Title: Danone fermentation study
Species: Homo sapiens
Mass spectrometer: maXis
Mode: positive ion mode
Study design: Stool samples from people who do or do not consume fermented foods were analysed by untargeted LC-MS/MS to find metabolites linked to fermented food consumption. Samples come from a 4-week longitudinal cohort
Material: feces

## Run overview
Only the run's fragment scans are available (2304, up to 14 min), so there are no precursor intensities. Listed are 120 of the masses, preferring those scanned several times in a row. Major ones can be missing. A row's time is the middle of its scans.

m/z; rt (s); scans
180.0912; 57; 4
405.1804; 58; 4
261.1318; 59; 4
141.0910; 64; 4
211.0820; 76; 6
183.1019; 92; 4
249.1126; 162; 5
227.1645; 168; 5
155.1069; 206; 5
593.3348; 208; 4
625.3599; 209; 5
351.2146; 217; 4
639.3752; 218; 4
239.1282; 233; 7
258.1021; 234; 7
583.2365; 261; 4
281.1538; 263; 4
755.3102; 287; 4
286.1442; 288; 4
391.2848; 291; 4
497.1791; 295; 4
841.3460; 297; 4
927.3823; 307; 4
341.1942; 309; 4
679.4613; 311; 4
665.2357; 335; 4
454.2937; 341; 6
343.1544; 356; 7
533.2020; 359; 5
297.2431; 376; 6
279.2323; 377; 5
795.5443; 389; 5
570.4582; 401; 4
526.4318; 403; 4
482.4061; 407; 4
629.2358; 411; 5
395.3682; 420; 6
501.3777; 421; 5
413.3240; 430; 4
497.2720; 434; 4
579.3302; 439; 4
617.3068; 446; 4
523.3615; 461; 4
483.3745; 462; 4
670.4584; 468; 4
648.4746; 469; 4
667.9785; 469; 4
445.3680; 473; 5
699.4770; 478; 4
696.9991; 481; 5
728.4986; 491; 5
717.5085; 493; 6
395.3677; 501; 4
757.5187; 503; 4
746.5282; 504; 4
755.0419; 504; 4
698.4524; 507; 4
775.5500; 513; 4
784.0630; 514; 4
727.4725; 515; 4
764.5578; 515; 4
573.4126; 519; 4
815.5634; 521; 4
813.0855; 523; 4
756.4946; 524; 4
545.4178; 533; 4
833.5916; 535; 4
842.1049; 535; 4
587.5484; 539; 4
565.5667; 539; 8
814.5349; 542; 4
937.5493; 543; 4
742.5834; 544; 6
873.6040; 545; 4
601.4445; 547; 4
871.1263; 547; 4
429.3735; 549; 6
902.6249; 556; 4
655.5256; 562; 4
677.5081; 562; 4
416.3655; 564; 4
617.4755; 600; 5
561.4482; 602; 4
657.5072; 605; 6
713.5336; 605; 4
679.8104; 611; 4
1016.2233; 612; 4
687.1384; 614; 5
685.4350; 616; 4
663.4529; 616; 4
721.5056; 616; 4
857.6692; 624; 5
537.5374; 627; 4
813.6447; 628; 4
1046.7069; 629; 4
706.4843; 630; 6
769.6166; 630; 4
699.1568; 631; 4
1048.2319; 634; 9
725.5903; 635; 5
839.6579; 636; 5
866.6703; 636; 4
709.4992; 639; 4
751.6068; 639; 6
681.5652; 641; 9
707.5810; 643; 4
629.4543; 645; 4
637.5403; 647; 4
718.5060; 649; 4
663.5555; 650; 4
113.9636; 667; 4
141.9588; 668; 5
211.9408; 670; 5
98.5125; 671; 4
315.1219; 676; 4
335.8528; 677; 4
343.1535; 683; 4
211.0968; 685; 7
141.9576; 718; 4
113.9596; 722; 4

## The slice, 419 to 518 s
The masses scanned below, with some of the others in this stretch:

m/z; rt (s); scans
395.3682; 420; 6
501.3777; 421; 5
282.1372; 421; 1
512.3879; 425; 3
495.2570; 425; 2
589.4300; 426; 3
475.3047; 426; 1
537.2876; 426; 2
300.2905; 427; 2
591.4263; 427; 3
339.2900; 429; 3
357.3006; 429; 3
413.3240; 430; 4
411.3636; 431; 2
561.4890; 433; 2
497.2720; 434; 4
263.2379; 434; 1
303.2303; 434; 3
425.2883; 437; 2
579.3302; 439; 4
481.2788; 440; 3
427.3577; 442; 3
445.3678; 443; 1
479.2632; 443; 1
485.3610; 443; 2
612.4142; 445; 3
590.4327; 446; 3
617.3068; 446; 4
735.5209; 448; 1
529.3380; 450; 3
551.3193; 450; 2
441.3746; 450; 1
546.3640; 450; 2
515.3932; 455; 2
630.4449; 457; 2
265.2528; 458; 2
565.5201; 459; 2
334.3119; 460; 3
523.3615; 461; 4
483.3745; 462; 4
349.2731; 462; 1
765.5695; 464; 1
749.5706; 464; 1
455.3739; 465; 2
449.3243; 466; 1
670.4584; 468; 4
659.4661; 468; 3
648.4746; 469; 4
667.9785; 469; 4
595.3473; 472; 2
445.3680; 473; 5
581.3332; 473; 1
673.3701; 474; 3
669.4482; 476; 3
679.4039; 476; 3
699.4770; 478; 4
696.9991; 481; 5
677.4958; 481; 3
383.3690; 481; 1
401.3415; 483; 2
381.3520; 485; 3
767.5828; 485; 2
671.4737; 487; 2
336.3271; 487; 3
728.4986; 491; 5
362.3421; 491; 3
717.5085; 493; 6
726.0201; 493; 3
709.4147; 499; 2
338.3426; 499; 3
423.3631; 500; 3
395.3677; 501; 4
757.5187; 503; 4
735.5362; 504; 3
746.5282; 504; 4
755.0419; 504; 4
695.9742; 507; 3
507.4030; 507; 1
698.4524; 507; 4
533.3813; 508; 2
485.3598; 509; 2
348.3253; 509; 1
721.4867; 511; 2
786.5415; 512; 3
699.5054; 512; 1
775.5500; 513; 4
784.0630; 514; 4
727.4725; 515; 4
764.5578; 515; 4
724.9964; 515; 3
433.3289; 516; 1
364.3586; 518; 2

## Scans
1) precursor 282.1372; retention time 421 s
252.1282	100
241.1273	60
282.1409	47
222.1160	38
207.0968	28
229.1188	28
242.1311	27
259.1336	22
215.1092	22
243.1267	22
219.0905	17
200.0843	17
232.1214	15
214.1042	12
Mass differences fit CH2O to 252.1282, C2H4O2 to 222.1160. No formula scored well. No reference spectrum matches.

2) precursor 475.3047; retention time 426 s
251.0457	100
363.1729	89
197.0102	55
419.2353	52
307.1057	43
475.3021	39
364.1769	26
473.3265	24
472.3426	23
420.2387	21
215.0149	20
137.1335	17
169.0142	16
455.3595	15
Fragments with one fitting formula: 137.1335 C10H17+. No formula scored well. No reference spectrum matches.

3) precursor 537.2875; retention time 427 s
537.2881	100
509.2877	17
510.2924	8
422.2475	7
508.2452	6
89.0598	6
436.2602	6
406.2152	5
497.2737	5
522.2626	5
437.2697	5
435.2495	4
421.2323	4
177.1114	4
Tentative composition C33H37N4O3+. A better scan would help confirm this.

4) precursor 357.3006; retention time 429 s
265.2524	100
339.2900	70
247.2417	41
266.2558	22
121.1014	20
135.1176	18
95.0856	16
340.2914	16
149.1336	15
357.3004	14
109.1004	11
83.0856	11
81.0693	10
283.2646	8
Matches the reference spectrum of MG 18:1: C21H40O4, ion [M+H]+. The chain is known only by its carbons and double bonds. Belongs to monoacylglycerol.
Annotated peaks:
- 81.0693: C6H9+
- 83.0856: C6H11+
- 95.0856: C7H11+
- 121.1014: C9H13+
- 135.1176: C10H15+
- 149.1336: C11H17+
- 247.2417: C18H31+
- 265.2524: C18H33O+ loss of C3H8O3
- 283.2646: C18H35O2+ loss of C3H6O2
- 339.2900: C21H39O3+ loss of H2O
- 357.3004: C21H41O4+ precursor

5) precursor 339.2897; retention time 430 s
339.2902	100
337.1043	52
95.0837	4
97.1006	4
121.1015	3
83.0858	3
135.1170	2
Comes out with scan 4, and the two masses fit one molecule, C21H40O4, as [M+H]+ there and [M+H-H2O]+ here. So this ion is probably C21H39O3+.

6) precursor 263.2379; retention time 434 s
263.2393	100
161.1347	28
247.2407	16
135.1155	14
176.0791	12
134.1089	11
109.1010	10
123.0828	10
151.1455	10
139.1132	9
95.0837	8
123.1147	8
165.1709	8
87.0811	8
Composition C18H31O+; not identified further. A better scan would help confirm this.

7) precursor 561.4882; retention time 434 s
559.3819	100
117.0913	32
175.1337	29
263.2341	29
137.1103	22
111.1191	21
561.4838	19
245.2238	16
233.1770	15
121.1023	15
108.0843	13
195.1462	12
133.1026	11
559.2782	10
Tentative composition C36H65O4+. Much of the strong signal is not assigned to this ion.

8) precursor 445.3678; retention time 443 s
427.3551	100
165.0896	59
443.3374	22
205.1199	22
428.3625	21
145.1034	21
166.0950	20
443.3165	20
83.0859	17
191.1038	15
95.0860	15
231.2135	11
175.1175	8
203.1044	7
Tentative composition C29H49O3+.

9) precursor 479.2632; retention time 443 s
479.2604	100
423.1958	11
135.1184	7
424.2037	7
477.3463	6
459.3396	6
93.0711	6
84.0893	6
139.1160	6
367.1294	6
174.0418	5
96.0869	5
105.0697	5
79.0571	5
Tentative composition C24H40NaO8+. A better scan would help confirm this.

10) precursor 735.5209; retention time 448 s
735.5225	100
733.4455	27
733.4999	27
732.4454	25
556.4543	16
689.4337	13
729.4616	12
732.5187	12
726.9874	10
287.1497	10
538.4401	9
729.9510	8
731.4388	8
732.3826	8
No formula scored well. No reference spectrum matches.

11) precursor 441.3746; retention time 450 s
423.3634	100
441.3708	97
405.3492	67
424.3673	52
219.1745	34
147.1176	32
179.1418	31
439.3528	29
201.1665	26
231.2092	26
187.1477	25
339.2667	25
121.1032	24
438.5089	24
Tentative composition C30H49O2+.

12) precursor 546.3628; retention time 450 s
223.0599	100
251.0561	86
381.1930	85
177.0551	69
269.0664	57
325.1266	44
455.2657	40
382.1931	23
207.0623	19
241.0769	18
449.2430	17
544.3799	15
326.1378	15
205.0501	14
Tentative composition C28H52NO9+. This ion alone may not settle the call.
Annotated peaks:
- 177.0551: C10H9O3+
- 205.0501: C11H9O4+
- 223.0599: C11H11O5+
- 251.0561: C12H11O6+
- 269.0664: C12H13O7+

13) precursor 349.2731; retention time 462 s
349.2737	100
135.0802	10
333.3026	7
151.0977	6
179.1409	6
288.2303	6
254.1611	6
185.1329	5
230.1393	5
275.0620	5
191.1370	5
Tentative composition C22H37O3+.

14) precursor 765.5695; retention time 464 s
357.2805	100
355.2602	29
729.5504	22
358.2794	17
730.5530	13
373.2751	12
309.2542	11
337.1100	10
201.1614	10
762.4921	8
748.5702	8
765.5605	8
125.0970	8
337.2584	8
Composition C48H77O7+; not identified further. A better scan would help confirm this.
Annotated peaks:
- 125.0970: C8H13O+
- 337.2584: C17H37O6+
- 357.2805: C24H37O2+
- 373.2751: C24H37O3+
- 729.5504: C48H73O5+ loss of 2 H2O
- 730.5530: C48H74O5+•
- 765.5605: C48H77O7+ precursor
Chance of each structure for C48H76O7 [M+H]+:
- CC(CCC(=O)OC1CCC2(C)C(C1)CC(O)C1C2CCC2(C)C(C(C)CCC(=O)O)CCC12)C1CCC2C3C(=O)CC4CC(O)CCC4(C)C3CCC12C (0.11)
- not listed (0.89)

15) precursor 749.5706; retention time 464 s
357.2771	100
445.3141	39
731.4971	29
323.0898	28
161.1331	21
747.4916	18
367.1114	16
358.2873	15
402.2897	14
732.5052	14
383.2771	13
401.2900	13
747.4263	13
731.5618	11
Composition C48H77O6+; not identified further. A better scan would help confirm this.

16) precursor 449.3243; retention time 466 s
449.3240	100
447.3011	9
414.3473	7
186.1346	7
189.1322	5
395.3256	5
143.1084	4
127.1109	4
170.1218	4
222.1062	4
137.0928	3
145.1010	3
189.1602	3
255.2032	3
Fragments with one fitting formula: 145.1010 C11H13+. No formula scored well. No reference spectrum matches.

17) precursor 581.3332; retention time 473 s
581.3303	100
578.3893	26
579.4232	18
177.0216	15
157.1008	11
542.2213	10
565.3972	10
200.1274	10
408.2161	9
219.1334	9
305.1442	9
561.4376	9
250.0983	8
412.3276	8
Fragments with one fitting formula: 157.1008 C12H13+. No formula scored well. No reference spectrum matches.

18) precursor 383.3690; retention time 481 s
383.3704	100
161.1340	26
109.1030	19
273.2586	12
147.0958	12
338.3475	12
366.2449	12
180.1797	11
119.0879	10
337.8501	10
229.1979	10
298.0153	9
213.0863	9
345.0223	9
Tentative composition C28H47+. A better scan would help confirm this.

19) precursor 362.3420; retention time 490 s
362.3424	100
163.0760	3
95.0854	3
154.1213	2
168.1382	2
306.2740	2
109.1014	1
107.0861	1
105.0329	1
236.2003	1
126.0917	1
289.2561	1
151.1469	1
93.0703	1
Tentative composition C24H44NO+.

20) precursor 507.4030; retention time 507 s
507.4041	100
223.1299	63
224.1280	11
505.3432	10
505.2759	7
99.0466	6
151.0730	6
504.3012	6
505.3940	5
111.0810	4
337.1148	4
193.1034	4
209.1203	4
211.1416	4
Likely formula C29H56O5 ([M+Na]+, ion C29H56NaO5+). A better scan would help confirm this.
Annotated peaks:
- 111.0810: C7H11O+
- 151.0730: C7H12NaO2+
- 223.1299: C11H20NaO3+
- 507.4041: C29H56NaO5+ precursor

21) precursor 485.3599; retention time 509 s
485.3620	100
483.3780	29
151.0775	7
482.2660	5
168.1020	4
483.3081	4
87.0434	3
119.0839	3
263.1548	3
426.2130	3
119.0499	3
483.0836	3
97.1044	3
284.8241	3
Tentative composition C29H50NaO4+. This ion alone may not settle the call.

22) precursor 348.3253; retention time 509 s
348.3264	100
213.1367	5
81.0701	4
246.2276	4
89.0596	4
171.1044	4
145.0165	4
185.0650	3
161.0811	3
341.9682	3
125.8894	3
Tentative composition C23H42NO+. A better scan would help confirm this.

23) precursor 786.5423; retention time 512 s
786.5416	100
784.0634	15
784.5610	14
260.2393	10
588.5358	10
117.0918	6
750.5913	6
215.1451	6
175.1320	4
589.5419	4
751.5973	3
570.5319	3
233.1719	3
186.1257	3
Tentative composition C46H77NO7P+. A better scan would help confirm this.

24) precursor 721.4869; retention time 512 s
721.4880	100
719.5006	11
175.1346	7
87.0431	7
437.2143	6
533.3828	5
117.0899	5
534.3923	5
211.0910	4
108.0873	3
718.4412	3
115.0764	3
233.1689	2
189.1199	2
Tentative composition C39H70NaO10+. A better scan would help confirm this.

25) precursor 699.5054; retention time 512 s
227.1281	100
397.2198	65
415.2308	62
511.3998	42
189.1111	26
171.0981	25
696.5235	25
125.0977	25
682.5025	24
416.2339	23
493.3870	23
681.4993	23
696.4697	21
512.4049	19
Tentative composition C39H71O10+. A better scan would help confirm this.

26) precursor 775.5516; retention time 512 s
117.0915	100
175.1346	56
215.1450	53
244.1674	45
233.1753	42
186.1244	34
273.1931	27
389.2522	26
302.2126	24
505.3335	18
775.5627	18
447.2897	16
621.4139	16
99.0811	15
Fragments with one fitting formula: 117.0915 C6H13O2+, 99.0811 C6H11O+. No formula scored well. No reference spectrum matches.

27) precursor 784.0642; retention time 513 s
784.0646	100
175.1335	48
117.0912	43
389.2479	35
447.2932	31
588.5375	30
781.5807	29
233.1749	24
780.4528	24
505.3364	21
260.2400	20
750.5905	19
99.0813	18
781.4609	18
Fragments with one fitting formula: 99.0813 C6H11O+. No formula scored well. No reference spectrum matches.

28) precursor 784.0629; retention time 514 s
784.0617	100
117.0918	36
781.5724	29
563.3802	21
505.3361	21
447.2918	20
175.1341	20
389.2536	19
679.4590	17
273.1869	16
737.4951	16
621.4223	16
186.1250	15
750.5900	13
Fragments with one fitting formula: 117.0918 C6H13O2+. No formula scored well. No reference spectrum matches.

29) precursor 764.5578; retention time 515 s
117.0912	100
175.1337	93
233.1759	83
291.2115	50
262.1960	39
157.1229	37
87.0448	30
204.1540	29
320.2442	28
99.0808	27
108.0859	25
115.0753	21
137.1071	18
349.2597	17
A weak lead: PC 36:4, C44H80NO8P, [M+H-H2O]+. A better scan would help confirm this.
Annotated peaks:
- 87.0448: C4H7O2+
- 99.0808: C6H11O+
- 115.0753: C6H11O2+
- 117.0912: C6H13O2+
- 157.1229: C9H17O2+
- 175.1337: C9H19O3+
- 233.1759: C12H25O4+
- 291.2115: C22H27+

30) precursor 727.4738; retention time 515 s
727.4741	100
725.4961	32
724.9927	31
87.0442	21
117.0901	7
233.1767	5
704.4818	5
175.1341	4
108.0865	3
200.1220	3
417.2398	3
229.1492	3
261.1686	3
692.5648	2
Fragments with one fitting formula: 87.0442 C4H7O2+. No formula scored well. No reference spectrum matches.

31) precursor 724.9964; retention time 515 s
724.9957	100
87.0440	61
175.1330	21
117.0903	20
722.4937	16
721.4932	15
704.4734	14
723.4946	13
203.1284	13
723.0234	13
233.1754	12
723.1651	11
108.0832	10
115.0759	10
Fragments with one fitting formula: 115.0759 C6H11O2+, 87.0440 C4H7O2+. No formula scored well. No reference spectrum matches.

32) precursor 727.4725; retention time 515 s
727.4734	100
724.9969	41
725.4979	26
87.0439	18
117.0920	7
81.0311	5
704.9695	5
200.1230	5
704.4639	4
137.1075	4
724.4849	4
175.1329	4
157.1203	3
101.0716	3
Fragments with one fitting formula: 137.1075 C8H13N2+, 117.0920 C6H13O2+, 101.0716 C4H9N2O+, 87.0439 C4H7O2+. No formula scored well. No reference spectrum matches.

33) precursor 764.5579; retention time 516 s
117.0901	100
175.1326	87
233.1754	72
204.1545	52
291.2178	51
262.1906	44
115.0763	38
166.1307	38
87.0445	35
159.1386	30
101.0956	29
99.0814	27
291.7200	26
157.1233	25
Tentative composition C44H79NO7P+. A better scan would help confirm this.

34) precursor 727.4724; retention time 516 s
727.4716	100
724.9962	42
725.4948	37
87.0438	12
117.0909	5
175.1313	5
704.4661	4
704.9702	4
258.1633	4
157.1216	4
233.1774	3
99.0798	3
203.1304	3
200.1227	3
Fragments with one fitting formula: 87.0438 C4H7O2+. No formula scored well. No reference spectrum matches.

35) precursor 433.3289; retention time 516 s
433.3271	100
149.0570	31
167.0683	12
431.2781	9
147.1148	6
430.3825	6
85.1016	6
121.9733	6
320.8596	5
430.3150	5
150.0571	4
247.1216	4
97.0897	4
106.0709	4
Fragments with one fitting formula: 85.1016 C6H13+. No formula scored well. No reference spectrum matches.

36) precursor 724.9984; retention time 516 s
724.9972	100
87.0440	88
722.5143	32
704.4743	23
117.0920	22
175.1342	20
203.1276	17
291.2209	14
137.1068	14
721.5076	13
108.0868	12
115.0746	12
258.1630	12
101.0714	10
Fragments with one fitting formula: 137.1068 C8H13N2+, 117.0920 C6H13O2+, 101.0714 C4H9N2O+, 87.0440 C4H7O2+. No formula scored well. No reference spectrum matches.

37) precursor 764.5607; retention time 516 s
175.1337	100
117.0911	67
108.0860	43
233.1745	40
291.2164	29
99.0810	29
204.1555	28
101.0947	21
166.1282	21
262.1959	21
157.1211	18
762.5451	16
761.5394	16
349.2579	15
A weak lead: PC 36:4, C44H80NO8P, [M+H-H2O]+. A better scan would help confirm this.
Annotated peaks:
- 99.0810: C6H11O+
- 117.0911: C6H13O2+
- 175.1337: C9H19O3+
- 233.1745: C12H25O4+

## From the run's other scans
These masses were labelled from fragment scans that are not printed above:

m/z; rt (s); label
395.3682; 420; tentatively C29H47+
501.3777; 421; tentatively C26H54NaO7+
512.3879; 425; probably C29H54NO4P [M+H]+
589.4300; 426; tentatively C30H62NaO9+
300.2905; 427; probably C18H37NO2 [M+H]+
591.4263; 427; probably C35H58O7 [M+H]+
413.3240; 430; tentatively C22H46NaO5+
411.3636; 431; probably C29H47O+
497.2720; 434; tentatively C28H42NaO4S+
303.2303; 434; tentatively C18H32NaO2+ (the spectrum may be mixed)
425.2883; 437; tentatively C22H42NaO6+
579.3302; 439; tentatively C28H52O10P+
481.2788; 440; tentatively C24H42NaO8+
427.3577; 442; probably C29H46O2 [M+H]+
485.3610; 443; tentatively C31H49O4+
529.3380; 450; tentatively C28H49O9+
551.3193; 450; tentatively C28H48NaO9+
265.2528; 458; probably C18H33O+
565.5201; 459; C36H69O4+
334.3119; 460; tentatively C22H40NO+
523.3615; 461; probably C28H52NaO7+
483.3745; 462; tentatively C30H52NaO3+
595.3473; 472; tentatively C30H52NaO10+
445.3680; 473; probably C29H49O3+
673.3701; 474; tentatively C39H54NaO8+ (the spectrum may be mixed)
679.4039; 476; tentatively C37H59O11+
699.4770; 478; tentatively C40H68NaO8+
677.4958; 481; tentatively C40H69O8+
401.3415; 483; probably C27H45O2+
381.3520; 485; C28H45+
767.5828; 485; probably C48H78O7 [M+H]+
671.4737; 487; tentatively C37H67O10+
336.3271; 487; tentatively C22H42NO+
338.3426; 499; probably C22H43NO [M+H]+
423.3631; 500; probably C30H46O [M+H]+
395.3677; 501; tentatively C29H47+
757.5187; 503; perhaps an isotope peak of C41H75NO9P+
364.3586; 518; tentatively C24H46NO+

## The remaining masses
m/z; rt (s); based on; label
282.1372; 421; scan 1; unknown
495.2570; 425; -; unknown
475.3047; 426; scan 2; unknown
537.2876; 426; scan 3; tentatively C33H37N4O3+
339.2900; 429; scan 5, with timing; probably [M+H-H2O]+ of the molecule that gives 357.3006 (putatively MG 18:1)
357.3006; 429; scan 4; putatively MG 18:1, C21H40O4 [M+H]+
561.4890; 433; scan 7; tentatively C36H65O4+ (the spectrum may be mixed)
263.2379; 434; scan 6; probably C18H31O+
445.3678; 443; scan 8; tentatively C29H49O3+
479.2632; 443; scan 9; tentatively C24H40NaO8+
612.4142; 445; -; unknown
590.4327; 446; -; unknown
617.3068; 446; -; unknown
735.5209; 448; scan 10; unknown
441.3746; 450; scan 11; tentatively C30H49O2+
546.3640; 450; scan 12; tentatively C28H52NO9+
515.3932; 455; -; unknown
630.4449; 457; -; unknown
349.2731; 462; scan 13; tentatively C22H37O3+
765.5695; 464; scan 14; probably C48H77O7+
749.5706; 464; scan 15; probably C48H77O6+
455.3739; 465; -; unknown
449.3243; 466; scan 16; unknown
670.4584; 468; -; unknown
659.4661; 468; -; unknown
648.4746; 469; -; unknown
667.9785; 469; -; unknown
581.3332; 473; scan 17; unknown
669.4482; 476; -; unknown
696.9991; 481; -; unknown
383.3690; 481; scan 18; tentatively C28H47+
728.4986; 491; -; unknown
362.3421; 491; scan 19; tentatively C24H44NO+
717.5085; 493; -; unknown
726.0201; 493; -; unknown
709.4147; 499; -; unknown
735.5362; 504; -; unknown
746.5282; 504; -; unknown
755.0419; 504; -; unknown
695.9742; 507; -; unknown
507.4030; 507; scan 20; probably C29H56O5 [M+Na]+
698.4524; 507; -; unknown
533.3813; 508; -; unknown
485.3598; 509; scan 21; tentatively C29H50NaO4+
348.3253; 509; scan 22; tentatively C23H42NO+
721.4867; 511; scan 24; tentatively C39H70NaO10+
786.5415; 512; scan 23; tentatively C46H77NO7P+
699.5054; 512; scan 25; tentatively C39H71O10+
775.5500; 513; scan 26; unknown
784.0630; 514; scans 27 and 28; unknown
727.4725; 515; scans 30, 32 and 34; unknown
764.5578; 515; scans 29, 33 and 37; tentatively PC 36:4, C44H80NO8P [M+H-H2O]+
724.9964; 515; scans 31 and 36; unknown
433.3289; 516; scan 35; unknown

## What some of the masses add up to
- At 429 s, 2 masses probably come from one molecule, putatively MG 18:1 (C21H40O4): 357.3006 [M+H]+ and 339.2900 [M+H-H2O]+.